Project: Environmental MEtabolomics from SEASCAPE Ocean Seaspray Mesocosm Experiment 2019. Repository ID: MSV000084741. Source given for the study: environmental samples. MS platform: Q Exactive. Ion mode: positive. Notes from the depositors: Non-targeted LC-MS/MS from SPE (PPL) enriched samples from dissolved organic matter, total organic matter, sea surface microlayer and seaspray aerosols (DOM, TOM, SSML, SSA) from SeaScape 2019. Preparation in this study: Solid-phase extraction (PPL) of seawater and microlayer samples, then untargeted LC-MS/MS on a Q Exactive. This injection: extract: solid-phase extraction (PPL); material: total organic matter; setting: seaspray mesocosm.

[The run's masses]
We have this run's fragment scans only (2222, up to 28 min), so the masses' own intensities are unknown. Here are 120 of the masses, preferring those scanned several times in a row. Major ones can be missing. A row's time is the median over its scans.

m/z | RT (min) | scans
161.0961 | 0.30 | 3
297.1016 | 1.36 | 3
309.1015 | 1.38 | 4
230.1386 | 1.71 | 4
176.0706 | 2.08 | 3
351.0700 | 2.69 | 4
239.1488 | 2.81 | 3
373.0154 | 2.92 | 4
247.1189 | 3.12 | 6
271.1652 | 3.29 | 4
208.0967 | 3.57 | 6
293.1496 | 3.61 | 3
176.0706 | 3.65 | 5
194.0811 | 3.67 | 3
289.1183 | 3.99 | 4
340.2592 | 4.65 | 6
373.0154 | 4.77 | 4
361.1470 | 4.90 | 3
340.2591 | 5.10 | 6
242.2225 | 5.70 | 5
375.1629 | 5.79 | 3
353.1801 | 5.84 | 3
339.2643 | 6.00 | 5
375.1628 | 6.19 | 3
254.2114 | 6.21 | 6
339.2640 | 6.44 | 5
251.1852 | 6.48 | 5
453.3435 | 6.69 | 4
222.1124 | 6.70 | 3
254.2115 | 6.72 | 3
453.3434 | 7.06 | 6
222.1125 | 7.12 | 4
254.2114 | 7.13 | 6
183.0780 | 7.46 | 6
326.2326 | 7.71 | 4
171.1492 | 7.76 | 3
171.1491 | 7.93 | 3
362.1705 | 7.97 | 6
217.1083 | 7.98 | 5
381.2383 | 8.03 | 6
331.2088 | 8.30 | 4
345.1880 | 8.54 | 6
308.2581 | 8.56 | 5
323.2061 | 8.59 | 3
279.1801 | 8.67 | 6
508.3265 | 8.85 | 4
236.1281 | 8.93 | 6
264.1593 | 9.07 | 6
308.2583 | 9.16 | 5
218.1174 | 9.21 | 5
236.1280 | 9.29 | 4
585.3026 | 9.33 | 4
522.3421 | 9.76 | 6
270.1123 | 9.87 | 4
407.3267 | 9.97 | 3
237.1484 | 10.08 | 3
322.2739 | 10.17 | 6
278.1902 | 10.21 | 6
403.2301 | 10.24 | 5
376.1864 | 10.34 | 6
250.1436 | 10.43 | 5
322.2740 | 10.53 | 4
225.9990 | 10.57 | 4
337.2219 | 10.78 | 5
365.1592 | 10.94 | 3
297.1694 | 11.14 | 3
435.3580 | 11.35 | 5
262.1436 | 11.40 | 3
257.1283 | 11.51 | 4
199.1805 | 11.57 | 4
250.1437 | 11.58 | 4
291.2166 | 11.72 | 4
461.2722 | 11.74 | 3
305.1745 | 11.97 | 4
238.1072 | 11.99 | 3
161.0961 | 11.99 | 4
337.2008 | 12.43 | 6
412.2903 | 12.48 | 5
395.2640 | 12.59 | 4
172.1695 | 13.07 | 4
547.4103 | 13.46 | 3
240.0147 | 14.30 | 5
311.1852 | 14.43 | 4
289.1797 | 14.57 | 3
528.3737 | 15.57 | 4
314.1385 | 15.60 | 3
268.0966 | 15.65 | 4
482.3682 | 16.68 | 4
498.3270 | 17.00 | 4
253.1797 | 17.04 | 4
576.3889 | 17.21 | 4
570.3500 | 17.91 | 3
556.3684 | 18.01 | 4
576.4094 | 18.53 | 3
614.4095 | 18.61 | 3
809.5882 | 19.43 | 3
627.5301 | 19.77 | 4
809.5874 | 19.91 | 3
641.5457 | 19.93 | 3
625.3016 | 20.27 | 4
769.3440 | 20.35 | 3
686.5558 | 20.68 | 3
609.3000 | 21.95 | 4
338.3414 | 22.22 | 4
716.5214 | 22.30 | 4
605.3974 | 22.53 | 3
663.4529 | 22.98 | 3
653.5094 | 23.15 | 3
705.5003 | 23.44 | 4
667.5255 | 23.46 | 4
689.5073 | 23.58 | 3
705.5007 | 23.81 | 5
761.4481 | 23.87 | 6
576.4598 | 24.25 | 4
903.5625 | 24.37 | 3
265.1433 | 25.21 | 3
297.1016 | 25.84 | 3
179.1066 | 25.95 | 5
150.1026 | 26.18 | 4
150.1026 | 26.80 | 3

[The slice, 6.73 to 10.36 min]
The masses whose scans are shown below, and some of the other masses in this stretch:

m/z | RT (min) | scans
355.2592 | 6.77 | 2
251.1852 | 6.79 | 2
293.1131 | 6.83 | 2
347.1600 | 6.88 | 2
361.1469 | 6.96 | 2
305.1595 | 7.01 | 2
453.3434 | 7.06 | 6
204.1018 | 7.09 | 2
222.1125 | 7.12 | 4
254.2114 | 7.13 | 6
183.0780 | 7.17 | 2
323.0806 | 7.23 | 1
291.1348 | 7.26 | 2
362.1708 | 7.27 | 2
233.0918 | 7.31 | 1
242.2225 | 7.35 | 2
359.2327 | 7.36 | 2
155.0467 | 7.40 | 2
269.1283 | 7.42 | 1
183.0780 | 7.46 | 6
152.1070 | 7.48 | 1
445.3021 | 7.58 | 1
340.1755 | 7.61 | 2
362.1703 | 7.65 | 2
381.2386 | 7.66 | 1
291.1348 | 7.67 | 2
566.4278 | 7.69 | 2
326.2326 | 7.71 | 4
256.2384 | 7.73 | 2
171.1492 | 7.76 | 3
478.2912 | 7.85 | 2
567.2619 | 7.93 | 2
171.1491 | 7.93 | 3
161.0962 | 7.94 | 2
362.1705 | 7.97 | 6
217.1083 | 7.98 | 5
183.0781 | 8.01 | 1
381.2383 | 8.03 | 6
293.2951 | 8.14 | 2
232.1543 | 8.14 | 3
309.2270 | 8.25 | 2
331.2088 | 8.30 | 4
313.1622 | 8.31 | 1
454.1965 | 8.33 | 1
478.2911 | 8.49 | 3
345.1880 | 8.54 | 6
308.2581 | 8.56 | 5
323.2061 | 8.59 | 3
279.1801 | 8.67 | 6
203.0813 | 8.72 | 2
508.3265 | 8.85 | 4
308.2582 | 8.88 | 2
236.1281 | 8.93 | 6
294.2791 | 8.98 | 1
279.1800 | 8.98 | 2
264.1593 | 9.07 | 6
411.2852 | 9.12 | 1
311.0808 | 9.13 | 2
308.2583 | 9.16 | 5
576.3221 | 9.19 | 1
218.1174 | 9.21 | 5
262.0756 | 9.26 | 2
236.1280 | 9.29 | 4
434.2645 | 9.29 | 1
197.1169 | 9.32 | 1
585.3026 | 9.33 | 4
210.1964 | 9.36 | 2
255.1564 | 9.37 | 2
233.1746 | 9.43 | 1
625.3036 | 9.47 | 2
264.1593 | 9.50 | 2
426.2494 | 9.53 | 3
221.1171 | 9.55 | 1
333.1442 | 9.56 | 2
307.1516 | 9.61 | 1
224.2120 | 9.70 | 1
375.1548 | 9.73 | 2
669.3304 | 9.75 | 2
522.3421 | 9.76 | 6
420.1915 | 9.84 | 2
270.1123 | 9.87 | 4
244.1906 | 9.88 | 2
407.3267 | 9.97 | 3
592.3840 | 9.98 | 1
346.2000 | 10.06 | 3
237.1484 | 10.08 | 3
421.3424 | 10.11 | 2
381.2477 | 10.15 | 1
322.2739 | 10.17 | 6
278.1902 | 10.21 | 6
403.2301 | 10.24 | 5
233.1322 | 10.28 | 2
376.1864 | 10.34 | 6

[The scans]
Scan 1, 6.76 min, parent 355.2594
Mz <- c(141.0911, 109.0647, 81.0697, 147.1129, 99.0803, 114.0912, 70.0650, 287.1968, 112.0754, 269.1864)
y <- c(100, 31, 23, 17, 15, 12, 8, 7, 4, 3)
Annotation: C19H35N2O4+; most likely C19H34N2O4 as [M+H]+. No structure assigned.
Assigned peaks: 70.0650 C4H8N+; 81.0697 C6H9+; 99.0803 C6H11O+; 109.0647 C7H9O+; 112.0754 C6H10NO+; 114.0912 C6H12NO+; 141.0911 C8H13O2+; 147.1129 C6H15N2O2+; 287.1968 C14H27N2O4+ (loss of C5H8)

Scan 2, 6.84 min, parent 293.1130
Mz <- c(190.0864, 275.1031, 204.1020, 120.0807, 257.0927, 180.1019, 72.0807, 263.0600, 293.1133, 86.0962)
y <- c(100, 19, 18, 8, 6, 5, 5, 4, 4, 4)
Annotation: C14H17N2O5+; most likely C14H16N2O5 as [M+H]+. No structure assigned.
Assigned peaks: 72.0807 C4H10N+; 86.0962 C5H12N+; 120.0807 C8H10N+; 180.1019 C10H14NO2+; 190.0864 C11H12NO2+; 204.1020 C12H14NO2+ (loss of C2H3NO3); 257.0927 C14H13N2O3+ (loss of 2 H2O); 275.1031 C14H15N2O4+ (loss of H2O); 293.1133 C14H17N2O5+ (precursor)

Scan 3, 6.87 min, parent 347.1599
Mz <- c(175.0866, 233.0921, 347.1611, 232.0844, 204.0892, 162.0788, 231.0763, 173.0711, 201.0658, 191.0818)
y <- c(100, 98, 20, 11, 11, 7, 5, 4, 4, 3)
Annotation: C18H23N2O5+; most likely C18H22N2O5 as [M+H]+. No structure assigned.
Assigned peaks: 173.0711 C10H9N2O+; 175.0866 C10H11N2O+; 204.0892 C11H12N2O2+•; 231.0763 C12H11N2O3+; 232.0844 C12H12N2O3+•; 233.0921 C12H13N2O3+; 347.1611 C18H23N2O5+ (precursor)

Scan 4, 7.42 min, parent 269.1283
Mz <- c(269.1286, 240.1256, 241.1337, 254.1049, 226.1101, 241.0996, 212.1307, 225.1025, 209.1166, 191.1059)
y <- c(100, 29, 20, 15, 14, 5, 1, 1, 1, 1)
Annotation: C16H17N2O2+; most likely C16H16N2O2 as [M+H]+. No structure assigned.
Assigned peaks: 226.1101 C14H14N2O+•; 240.1256 C15H16N2O+•; 241.1337 C15H17N2O+ (loss of CO); 254.1049 C15H14N2O2+•; 269.1286 C16H17N2O2+ (precursor)

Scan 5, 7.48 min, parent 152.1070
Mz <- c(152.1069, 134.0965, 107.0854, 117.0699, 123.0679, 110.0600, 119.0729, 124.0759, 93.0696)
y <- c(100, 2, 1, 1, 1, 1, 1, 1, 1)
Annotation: C9H14NO+; most likely C9H13NO as [M+H]+. No structure assigned. Class: Pyridines and derivatives.
Assigned peaks: 93.0696 C7H9+ (loss of C2H5NO); 107.0854 C8H11+ (loss of CH3NO); 110.0600 C6H8NO+ (loss of C3H6); 117.0699 C9H9+ (loss of H2O + NH3); 119.0729 C8H9N+•; 123.0679 C7H9NO+•; 124.0759 C7H10NO+ (loss of C2H4); 134.0965 C9H12N+ (loss of H2O); 152.1069 C9H14NO+ (precursor)

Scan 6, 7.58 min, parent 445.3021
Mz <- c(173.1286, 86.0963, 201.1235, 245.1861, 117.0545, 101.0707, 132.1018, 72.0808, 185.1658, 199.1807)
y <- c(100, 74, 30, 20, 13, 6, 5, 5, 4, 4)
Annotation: C21H41N4O6+; most likely C21H40N4O6 as [M+H]+. No structure assigned.
Assigned peaks: 72.0808 C4H10N+; 86.0963 C5H12N+; 101.0707 C4H9N2O+; 117.0545 C5H9O3+; 132.1018 C6H14NO2+; 173.1286 C8H17N2O2+; 201.1235 C9H17N2O3+; 245.1861 C12H25N2O3+

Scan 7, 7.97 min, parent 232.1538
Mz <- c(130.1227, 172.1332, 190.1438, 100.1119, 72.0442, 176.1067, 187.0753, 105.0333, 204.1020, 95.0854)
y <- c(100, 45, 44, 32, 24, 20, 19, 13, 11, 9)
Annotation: The ion is C11H22NO4+. Class: Carboxylic acids and derivatives.
Assigned peaks: 72.0442 C3H6NO+; 95.0854 C7H11+; 100.1119 C6H14N+; 105.0333 C7H5O+; 130.1227 C7H16NO+; 172.1332 C9H18NO2+ (loss of C2H4O2); 190.1438 C9H20NO3+ (loss of C2H2O)

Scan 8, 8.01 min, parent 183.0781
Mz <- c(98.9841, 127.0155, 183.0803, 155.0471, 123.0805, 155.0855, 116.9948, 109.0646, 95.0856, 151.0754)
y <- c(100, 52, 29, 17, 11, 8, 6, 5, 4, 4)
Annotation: The ion is C11H12NaO+. This ion alone may not settle the call.
Assigned peaks: 109.0646 C7H9O+ (loss of C4H3Na); 123.0805 C8H11O+ (loss of C3HNa); 127.0155 C7H4NaO+ (loss of C4H8); 155.0471 C9H8NaO+ (loss of C2H4)

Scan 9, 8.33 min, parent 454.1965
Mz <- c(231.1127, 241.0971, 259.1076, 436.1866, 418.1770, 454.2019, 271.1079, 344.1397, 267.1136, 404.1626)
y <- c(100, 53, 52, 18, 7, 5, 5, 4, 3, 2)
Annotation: Formula only (level 4): C24H27N3O6, [M+H]+.
Assigned peaks: 231.1127 C13H15N2O2+; 241.0971 C14H13N2O2+; 259.1076 C14H15N2O3+; 271.1079 C15H15N2O3+; 418.1770 C24H24N3O4+ (loss of 2 H2O); 436.1866 C24H26N3O5+ (loss of H2O); 454.2019 C24H28N3O6+ (precursor)

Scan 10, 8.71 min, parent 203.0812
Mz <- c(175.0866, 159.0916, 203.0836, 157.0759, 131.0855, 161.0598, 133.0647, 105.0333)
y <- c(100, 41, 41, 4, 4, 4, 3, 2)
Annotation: The ion is C11H11N2O2+.
Assigned peaks: 159.0916 C10H11N2+ (loss of CO2); 175.0866 C10H11N2O+ (loss of CO); 203.0836 C11H11N2O2+ (precursor)

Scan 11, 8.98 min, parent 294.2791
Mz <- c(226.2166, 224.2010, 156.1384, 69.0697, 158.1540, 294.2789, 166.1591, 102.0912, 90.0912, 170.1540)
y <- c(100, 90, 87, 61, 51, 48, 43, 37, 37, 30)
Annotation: The ion is C19H36NO+.
Assigned peaks: 69.0697 C5H9+; 90.0912 C4H12NO+; 102.0912 C5H12NO+; 156.1384 C9H18NO+; 158.1540 C9H20NO+; 166.1591 C11H20N+; 170.1540 C10H20NO+; 224.2010 C14H26NO+ (loss of C5H10); 226.2166 C14H28NO+ (loss of C5H8); 294.2789 C19H36NO+ (precursor)

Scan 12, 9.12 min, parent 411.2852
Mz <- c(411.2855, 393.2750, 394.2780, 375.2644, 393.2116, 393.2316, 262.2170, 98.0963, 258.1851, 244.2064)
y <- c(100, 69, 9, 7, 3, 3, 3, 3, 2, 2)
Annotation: C22H39N2O5+; most likely C22H38N2O5 as [M+H]+. No structure assigned.
Assigned peaks: 262.2170 C17H28NO+; 375.2644 C22H35N2O3+ (loss of 2 H2O); 393.2750 C22H37N2O4+ (loss of H2O); 411.2855 C22H39N2O5+ (precursor)

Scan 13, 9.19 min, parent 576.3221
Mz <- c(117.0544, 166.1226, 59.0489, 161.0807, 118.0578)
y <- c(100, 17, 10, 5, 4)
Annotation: [M+NH4]+ of C24H46O14; best candidate, uncertain: COC(=O)COCCOCCOCCOCCOCCOCCOCCOCCOCCOCC(=O)OC. Class: Carboxylic acids and derivatives.
Candidates for C24H46O14 [M+NH4]+, with the chance of each: COC(=O)COCCOCCOCCOCCOCCOCCOCCOCCOCCOCC(=O)OC, p=57%; O=C(O)CCOCCOCCOCCOCCOCCOCCOCCOCCOCCOCCC(=O)O, p=8%; other, p=35%
Assigned peaks: 59.0489 C3H7O+; 117.0544 C5H9O3+; 161.0807 C7H13O4+; 166.1226 C10H16NO+

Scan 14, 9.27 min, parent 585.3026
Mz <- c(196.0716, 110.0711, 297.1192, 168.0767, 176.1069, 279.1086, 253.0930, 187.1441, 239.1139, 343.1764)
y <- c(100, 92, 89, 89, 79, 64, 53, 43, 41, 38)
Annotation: C29H41N6O7+; most likely C29H40N6O7 as [M+H]+. No structure assigned. Class: Peptidomimetics.
Assigned peaks: 110.0711 C5H8N3+; 168.0767 C7H10N3O2+; 176.1069 C11H14NO+; 187.1441 C9H19N2O2+; 196.0716 C8H10N3O3+; 239.1139 C10H15N4O3+; 253.0930 C10H13N4O4+; 279.1086 C12H15N4O4+; 297.1192 C12H17N4O5+; 343.1764 C18H23N4O3+

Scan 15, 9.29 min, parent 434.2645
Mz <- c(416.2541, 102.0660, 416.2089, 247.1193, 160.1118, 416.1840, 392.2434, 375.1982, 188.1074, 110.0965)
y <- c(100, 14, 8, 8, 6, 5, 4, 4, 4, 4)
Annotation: The ion is C23H36N3O5+.
Assigned peaks: 102.0660 C3H8N3O+; 160.1118 C11H14N+; 416.2541 C23H34N3O4+ (loss of H2O)

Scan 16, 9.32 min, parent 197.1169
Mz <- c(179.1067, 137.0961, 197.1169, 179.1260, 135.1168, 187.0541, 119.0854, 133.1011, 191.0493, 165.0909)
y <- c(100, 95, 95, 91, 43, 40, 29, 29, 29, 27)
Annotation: [M+H]+ of C11H16O3; best candidate, uncertain: Loliolide, CC1(C)CC(O)CC2(C)OC(=O)C=C12.
Candidates for C11H16O3 [M+H]+, with the chance of each: Loliolide, CC1(C)CC(O)CC2(C)OC(=O)C=C12, p=57%; C=C1OC(=O)OC1(C)CCC=C(C)C, p=5%; other, p=38%
Assigned peaks: 119.0854 C9H11+ (loss of C2H6O3); 133.1011 C10H13+ (loss of CH2O2 + H2O); 135.1168 C10H15+ (loss of CH2O3); 137.0961 C9H13O+ (loss of C2H4O2); 165.0909 C10H13O2+ (loss of CH4O); 179.1067 C11H15O2+ (loss of H2O); 197.1169 C11H17O3+ (precursor)

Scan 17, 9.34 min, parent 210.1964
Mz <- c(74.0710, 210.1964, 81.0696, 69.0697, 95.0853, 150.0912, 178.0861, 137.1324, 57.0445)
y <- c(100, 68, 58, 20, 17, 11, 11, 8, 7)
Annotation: C12H24N3+; most likely C12H23N3 as [M+H]+. No structure assigned.
Candidates for C12H23N3 [M+H]+, with the chance of each: CC(C)=CCCC(C)=CCN(C)C(=N)N (in silico), p=21%; other, p=79%
Assigned peaks: 57.0445 C2H5N2+; 69.0697 C5H9+; 81.0696 C6H9+; 95.0853 C7H11+; 137.1324 C10H17+ (loss of C2H7N3); 210.1964 C12H24N3+ (precursor)

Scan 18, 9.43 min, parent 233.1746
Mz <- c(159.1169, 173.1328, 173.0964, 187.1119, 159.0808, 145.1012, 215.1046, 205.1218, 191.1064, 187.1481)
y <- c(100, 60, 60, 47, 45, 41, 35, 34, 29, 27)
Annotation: No formula scored well. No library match.

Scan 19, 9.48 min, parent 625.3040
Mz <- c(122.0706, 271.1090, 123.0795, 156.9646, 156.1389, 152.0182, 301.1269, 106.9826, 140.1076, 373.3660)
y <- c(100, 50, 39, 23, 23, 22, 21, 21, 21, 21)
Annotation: Best ion formula, uncertain: C26H50NaO15+. This ion alone may not settle the call.
Assigned peaks: 123.0795 C8H11O+

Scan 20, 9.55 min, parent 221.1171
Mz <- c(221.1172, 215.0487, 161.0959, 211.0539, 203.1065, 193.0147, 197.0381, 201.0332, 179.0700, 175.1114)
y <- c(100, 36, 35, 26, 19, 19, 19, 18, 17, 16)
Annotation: Best ion formula, uncertain: C13H17O3+.

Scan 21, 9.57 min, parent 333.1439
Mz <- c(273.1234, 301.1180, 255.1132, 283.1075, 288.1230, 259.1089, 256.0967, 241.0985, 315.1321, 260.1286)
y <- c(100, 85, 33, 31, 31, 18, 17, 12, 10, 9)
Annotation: C17H21N2O5+; most likely C17H20N2O5 as [M+H]+. No structure assigned.
Assigned peaks: 255.1132 C15H15N2O2+ (loss of C2H6O3); 256.0967 C15H14NO3+ (loss of C2H7NO2); 260.1286 C15H18NO3+ (loss of C2H3NO2); 273.1234 C15H17N2O3+ (loss of C2H4O2); 283.1075 C16H15N2O3+; 288.1230 C16H18NO4+ (loss of CH3NO); 301.1180 C16H17N2O4+ (loss of CH4O)

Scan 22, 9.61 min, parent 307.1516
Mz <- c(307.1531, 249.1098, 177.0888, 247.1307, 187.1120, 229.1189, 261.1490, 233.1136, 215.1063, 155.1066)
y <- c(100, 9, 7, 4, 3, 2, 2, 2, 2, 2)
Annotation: C15H24NaO5+; most likely C15H24O5 as [M+Na]+. No structure assigned.
Candidates for C15H24O5 [M+Na]+, with the chance of each: Dihydroartemisinin, CC1CCC2C(C)C(O)OC3OC4(C)CCC1C32OO4, p=16%; CCC12OC3(O)C(C)C(OC(C(C)C=O)(O1)C3C)C2C, p=4%; CC1CCC2C(C)C(O)OC3OC4(C)OC32C1CC4O, p=3%; other, p=77%
Assigned peaks: 155.1066 C9H15O2+; 177.0888 C9H14NaO2+; 187.1120 C13H15O+; 215.1063 C14H15O2+; 229.1189 C13H18NaO2+ (loss of C2H6O3); 247.1307 C13H20NaO3+ (loss of C2H4O2); 249.1098 C12H18NaO4+ (loss of C3H6O); 307.1531 C15H24NaO5+ (precursor)

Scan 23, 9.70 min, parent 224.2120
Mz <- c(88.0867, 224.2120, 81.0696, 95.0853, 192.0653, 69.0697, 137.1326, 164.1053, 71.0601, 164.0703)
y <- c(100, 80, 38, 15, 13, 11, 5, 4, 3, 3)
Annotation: C13H26N3+; most likely C13H25N3 as [M+H]+. No structure assigned.
Assigned peaks: 69.0697 C5H9+; 81.0696 C6H9+; 88.0867 C3H10N3+; 95.0853 C7H11+; 137.1326 C10H17+ (loss of C3H9N3); 224.2120 C13H26N3+ (precursor)

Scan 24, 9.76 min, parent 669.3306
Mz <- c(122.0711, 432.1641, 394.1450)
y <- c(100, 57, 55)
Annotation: C28H54NaO16+; most likely C28H54O16 as [M+Na]+. No structure assigned. Class: Carboxylic acids and derivatives. This ion alone may not settle the call.

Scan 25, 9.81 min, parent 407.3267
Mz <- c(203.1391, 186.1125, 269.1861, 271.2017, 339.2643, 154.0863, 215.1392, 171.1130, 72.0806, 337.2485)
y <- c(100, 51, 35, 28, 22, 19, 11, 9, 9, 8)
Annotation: Best ion formula, uncertain: C24H43N2O3+.
Assigned peaks: 72.0806 C4H10N+; 154.0863 C8H12NO2+; 171.1130 C8H15N2O2+; 186.1125 C9H16NO3+; 203.1391 C9H19N2O3+; 215.1392 C10H19N2O3+; 269.1861 C14H25N2O3+; 271.2017 C14H27N2O3+; 337.2485 C19H33N2O3+ (loss of C5H10); 339.2643 C19H35N2O3+ (loss of C5H8)

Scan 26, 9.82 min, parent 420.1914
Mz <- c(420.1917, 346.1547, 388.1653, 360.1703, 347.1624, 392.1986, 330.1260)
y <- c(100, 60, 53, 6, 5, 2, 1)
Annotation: C24H26N3O4+; most likely C24H25N3O4 as [M+H]+. No structure assigned.
Assigned peaks: 346.1547 C21H20N3O2+ (loss of C3H6O2); 360.1703 C22H22N3O2+ (loss of C2H4O2); 388.1653 C23H22N3O3+ (loss of CH4O); 420.1917 C24H26N3O4+ (precursor)

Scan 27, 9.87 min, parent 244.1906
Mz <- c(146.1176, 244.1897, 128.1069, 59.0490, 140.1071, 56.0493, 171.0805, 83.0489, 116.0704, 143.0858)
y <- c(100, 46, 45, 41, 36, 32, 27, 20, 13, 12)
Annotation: [M+H]+ of C13H25NO3; best candidate, uncertain: CC(C)(O)CON1C(C)(C)CC(=O)CC1(C)C.
Candidates for C13H25NO3 [M+H]+, with the chance of each: CC(C)(O)CON1C(C)(C)CC(=O)CC1(C)C, p=62%; CC(C)(O)CON1CCC(=O)C(C)(C)C1(C)C, p=7%; other, p=31%
Assigned peaks: 56.0493 C3H6N+; 59.0490 C3H7O+; 83.0489 C5H7O+; 116.0704 C5H10NO2+; 128.1069 C7H14NO+; 140.1071 C8H14NO+; 146.1176 C7H16NO2+ (loss of C6H10O); 244.1897 C13H26NO3+ (precursor)

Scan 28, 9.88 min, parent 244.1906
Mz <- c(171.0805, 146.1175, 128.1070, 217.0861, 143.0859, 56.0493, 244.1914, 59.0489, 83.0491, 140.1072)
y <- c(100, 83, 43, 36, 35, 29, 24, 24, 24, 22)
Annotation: Best ion formula, uncertain: C13H26NO3+.

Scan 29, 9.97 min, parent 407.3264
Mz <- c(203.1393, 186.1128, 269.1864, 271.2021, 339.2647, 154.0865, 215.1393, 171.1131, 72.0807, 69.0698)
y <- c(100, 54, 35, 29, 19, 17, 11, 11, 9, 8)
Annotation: Best ion formula, uncertain: C24H43N2O3+.
Assigned peaks: 69.0698 C5H9+; 72.0807 C4H10N+; 154.0865 C8H12NO2+; 171.1131 C8H15N2O2+; 186.1128 C9H16NO3+; 203.1393 C9H19N2O3+; 215.1393 C10H19N2O3+; 269.1864 C14H25N2O3+; 271.2021 C14H27N2O3+; 339.2647 C19H35N2O3+ (loss of C5H8)

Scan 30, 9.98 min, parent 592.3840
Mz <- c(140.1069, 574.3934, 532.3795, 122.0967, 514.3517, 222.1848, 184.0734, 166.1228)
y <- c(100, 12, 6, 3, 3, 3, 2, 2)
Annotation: Best ion formula, uncertain: C33H54NO8+. This scan alone may not settle the call.
Assigned peaks: 140.1069 C8H14NO+

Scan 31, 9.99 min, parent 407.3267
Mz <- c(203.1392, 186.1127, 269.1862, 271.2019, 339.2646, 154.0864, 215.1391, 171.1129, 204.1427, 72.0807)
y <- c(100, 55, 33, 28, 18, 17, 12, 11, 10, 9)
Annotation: Best ion formula, uncertain: C24H43N2O3+.
Assigned peaks: 72.0807 C4H10N+; 154.0864 C8H12NO2+; 171.1129 C8H15N2O2+; 186.1127 C9H16NO3+; 203.1392 C9H19N2O3+; 215.1391 C10H19N2O3+; 269.1862 C14H25N2O3+; 271.2019 C14H27N2O3+; 339.2646 C19H35N2O3+ (loss of C5H8)

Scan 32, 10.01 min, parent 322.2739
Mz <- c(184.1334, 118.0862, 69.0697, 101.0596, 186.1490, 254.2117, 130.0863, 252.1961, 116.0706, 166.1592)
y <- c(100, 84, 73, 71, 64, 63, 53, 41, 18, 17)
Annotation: C20H36NO2+; most likely C20H35NO2 as [M+H]+. No structure assigned.
Assigned peaks: 69.0697 C5H9+; 101.0596 C5H9O2+; 116.0706 C5H10NO2+; 118.0862 C5H12NO2+; 130.0863 C6H12NO2+; 166.1592 C11H20N+; 184.1334 C10H18NO2+; 186.1490 C10H20NO2+; 252.1961 C15H26NO2+ (loss of C5H10); 254.2117 C15H28NO2+ (loss of C5H8)

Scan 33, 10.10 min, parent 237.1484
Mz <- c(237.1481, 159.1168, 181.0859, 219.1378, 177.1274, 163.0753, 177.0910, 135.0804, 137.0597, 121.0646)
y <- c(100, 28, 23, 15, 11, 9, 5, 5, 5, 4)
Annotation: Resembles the [M+H]+ spectrum of Zerumbone epoxide (CC1=CCCC2(C)OC2CC(C)(C)C=CC1=O, m/z 235.1693); the precursor differs by +O -CH2. 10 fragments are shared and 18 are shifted. Formula C14H20O3, [M+H]+. Treat the relationship as a lead only.
Assigned peaks: 121.0646 C8H9O+; 135.0804 C9H11O+; 137.0597 C8H9O2+; 159.1168 C12H15+ (loss of C2H6O3); 163.0753 C10H11O2+ (loss of C4H10O); 177.0910 C11H13O2+ (loss of C3H8O); 177.1274 C12H17O+ (loss of C2H4O2); 181.0859 C10H13O3+ (loss of C4H8); 219.1378 C14H19O2+ (loss of H2O); 237.1481 C14H21O3+ (precursor)

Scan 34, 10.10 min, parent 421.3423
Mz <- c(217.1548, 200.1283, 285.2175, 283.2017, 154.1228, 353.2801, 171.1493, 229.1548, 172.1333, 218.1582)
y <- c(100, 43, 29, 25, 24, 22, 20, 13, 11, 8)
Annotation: Best ion formula, uncertain: C25H45N2O3+.
Assigned peaks: 154.1228 C9H16NO+; 171.1493 C9H19N2O+; 172.1333 C9H18NO2+; 200.1283 C10H18NO3+; 217.1548 C10H21N2O3+; 229.1548 C11H21N2O3+; 283.2017 C15H27N2O3+; 285.2175 C15H29N2O3+; 353.2801 C20H37N2O3+ (loss of C5H8)

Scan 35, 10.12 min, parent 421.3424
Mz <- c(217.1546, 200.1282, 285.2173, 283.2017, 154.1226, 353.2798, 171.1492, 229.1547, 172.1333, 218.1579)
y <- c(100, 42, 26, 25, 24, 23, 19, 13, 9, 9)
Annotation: Best ion formula, uncertain: C25H45N2O3+.
Assigned peaks: 154.1226 C9H16NO+; 171.1492 C9H19N2O+; 172.1333 C9H18NO2+; 200.1282 C10H18NO3+; 217.1546 C10H21N2O3+; 229.1547 C11H21N2O3+; 283.2017 C15H27N2O3+; 285.2173 C15H29N2O3+; 353.2798 C20H37N2O3+ (loss of C5H8)

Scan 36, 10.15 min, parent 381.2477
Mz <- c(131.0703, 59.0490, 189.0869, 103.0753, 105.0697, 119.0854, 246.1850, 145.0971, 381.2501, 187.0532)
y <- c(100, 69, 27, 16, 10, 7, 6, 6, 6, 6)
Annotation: Best ion formula, uncertain: C18H37O8+.
Candidates for C18H36O8 [M+H]+, with the chance of each: CC(O)COC(C)COC(C)COC(C)COC(C)COC(C)C(=O)O (in silico), p=15%; CC(O)COC(C)COC(C)COC(C)C(=O)OC(C)COC(C)CO, p=5%; other, p=80%
Assigned peaks: 59.0490 C3H7O+; 103.0753 C5H11O2+; 105.0697 C8H9+; 119.0854 C9H11+; 131.0703 C6H11O3+; 381.2501 C18H37O8+ (precursor)

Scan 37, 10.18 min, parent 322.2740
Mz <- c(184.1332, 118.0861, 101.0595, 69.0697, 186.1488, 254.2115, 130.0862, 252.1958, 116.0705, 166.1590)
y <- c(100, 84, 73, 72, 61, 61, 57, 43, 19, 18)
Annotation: C20H36NO2+; most likely C20H35NO2 as [M+H]+. No structure assigned.
Assigned peaks: 69.0697 C5H9+; 101.0595 C5H9O2+; 116.0705 C5H10NO2+; 118.0861 C5H12NO2+; 130.0862 C6H12NO2+; 166.1590 C11H20N+; 184.1332 C10H18NO2+; 186.1488 C10H20NO2+; 252.1958 C15H26NO2+ (loss of C5H10); 254.2115 C15H28NO2+ (loss of C5H8)

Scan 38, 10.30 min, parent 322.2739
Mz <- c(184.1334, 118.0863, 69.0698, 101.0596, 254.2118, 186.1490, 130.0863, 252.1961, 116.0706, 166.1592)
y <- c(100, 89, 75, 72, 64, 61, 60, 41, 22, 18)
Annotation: C20H36NO2+; most likely C20H35NO2 as [M+H]+. No structure assigned.
Assigned peaks: 69.0698 C5H9+; 101.0596 C5H9O2+; 116.0706 C5H10NO2+; 118.0863 C5H12NO2+; 130.0863 C6H12NO2+; 166.1592 C11H20N+; 184.1334 C10H18NO2+; 186.1490 C10H20NO2+; 252.1961 C15H26NO2+ (loss of C5H10); 254.2118 C15H28NO2+ (loss of C5H8)

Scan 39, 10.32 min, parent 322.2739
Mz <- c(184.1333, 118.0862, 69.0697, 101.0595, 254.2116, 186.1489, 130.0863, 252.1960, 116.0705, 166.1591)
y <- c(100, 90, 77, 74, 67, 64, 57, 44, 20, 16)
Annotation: C20H36NO2+; most likely C20H35NO2 as [M+H]+. No structure assigned.
Assigned peaks: 69.0697 C5H9+; 101.0595 C5H9O2+; 116.0705 C5H10NO2+; 118.0862 C5H12NO2+; 130.0863 C6H12NO2+; 166.1591 C11H20N+; 184.1333 C10H18NO2+; 186.1489 C10H20NO2+; 252.1960 C15H26NO2+ (loss of C5H10); 254.2116 C15H28NO2+ (loss of C5H8)

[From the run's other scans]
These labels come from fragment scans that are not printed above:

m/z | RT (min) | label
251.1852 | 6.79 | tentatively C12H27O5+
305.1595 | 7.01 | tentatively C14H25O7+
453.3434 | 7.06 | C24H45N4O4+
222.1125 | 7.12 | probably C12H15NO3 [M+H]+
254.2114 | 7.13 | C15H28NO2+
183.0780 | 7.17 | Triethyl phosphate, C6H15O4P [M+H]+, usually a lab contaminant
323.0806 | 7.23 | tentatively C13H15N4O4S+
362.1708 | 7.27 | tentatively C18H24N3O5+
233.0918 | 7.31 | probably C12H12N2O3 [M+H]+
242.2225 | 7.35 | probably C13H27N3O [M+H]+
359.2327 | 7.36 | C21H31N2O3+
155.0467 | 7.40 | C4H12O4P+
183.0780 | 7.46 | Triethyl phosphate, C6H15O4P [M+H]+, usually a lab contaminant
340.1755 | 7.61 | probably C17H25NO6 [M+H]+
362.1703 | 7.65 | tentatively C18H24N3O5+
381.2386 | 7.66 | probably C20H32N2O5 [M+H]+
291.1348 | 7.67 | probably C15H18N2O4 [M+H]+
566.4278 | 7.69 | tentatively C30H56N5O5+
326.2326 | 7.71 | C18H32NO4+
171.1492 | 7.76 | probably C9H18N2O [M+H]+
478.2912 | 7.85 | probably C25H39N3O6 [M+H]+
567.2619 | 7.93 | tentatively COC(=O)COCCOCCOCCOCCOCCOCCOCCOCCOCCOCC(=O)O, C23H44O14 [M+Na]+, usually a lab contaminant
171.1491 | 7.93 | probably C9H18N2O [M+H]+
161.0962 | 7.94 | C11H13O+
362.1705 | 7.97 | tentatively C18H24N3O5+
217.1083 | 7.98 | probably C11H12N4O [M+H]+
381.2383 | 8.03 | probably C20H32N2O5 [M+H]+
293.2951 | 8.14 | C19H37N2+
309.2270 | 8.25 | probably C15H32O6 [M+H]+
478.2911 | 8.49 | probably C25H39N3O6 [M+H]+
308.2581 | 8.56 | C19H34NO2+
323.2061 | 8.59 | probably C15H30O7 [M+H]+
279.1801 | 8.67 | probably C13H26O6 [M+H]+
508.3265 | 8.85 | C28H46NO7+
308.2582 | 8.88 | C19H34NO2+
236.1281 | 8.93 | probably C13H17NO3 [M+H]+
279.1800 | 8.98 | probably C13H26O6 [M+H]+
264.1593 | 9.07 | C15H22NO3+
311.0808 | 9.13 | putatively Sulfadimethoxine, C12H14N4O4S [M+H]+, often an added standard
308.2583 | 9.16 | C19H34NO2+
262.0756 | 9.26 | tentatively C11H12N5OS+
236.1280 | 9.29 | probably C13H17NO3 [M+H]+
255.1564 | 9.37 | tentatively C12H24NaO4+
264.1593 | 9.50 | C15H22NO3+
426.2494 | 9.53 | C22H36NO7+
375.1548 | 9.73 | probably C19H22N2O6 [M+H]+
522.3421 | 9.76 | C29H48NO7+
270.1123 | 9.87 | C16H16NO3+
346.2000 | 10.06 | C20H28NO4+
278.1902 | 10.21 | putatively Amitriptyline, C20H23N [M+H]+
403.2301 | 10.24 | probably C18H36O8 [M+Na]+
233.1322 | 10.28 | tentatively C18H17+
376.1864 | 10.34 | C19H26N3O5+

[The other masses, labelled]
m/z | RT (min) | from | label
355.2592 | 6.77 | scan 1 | probably C19H34N2O4 [M+H]+
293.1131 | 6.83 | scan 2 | probably C14H16N2O5 [M+H]+
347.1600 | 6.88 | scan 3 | probably C18H22N2O5 [M+H]+
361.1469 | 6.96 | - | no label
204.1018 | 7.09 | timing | probably [M+H-H2O]+ of the molecule that gives 222.1125 (C12H15NO3)
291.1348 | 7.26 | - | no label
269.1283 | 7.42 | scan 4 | probably C16H16N2O2 [M+H]+
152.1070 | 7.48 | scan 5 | probably C9H13NO [M+H]+
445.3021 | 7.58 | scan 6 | probably C21H40N4O6 [M+H]+
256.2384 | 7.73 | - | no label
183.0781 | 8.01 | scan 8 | probably C11H12NaO+
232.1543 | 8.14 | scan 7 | C11H22NO4+
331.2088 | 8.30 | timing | probably [M+Na]+ of the molecule that gives 309.2270 (C15H32O6)
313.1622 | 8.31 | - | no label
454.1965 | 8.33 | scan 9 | probably C24H27N3O6 [M+H]+
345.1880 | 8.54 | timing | probably [M+Na]+ of the molecule that gives 323.2061 (C15H30O7)
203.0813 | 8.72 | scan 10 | C11H11N2O2+
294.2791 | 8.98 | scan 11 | C19H36NO+
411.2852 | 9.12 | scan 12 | probably C22H38N2O5 [M+H]+
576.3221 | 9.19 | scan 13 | tentatively COC(=O)COCCOCCOCCOCCOCCOCCOCCOCCOCCOCC(=O)OC, C24H46O14 [M+NH4]+, usually a lab contaminant
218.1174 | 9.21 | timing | probably [M+H-H2O]+ of the molecule that gives 236.1280 (C13H17NO3)
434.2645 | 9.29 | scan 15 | C23H36N3O5+
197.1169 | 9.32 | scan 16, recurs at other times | tentatively Loliolide, C11H16O3 [M+H]+ (perhaps background, or a peak's tail)
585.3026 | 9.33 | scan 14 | probably C29H40N6O7 [M+H]+
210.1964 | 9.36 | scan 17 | probably C12H23N3 [M+H]+
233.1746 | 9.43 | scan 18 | no label
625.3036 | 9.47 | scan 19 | tentatively C26H50NaO15+
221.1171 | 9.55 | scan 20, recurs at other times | tentatively C13H17O3+ (perhaps background, or a peak's tail)
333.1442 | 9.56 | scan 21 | probably C17H20N2O5 [M+H]+
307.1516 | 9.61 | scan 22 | probably C15H24O5 [M+Na]+
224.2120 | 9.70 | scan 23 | probably C13H25N3 [M+H]+
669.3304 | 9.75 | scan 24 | probably C28H54O16 [M+Na]+
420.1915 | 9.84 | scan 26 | probably C24H25N3O4 [M+H]+
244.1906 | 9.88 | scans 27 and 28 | tentatively CC(C)(O)CON1C(C)(C)CC(=O)CC1(C)C, C13H25NO3 [M+H]+, usually a lab contaminant
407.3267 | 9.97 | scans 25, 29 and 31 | tentatively C24H43N2O3+
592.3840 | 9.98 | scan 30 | tentatively C33H54NO8+
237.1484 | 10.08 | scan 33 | probably C14H20O3 [M+H]+
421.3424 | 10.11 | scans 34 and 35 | tentatively C25H45N2O3+
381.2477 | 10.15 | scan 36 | tentatively C18H37O8+
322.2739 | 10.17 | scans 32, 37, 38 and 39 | probably C20H35NO2 [M+H]+

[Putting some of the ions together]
- At 7.12 min, 2 masses probably come from one molecule, C12H15NO3: 222.1125 [M+H]+ and 204.1018 [M+H-H2O]+.
- At 8.25 min, 2 masses probably come from one molecule, C15H32O6: 309.2270 [M+H]+ and 331.2088 [M+Na]+.
- At 8.59 min, 2 masses probably come from one molecule, C15H30O7: 323.2061 [M+H]+ and 345.1880 [M+Na]+.
- At 9.29 min, 2 masses probably come from one molecule, C13H17NO3: 236.1280 [M+H]+ and 218.1174 [M+H-H2O]+.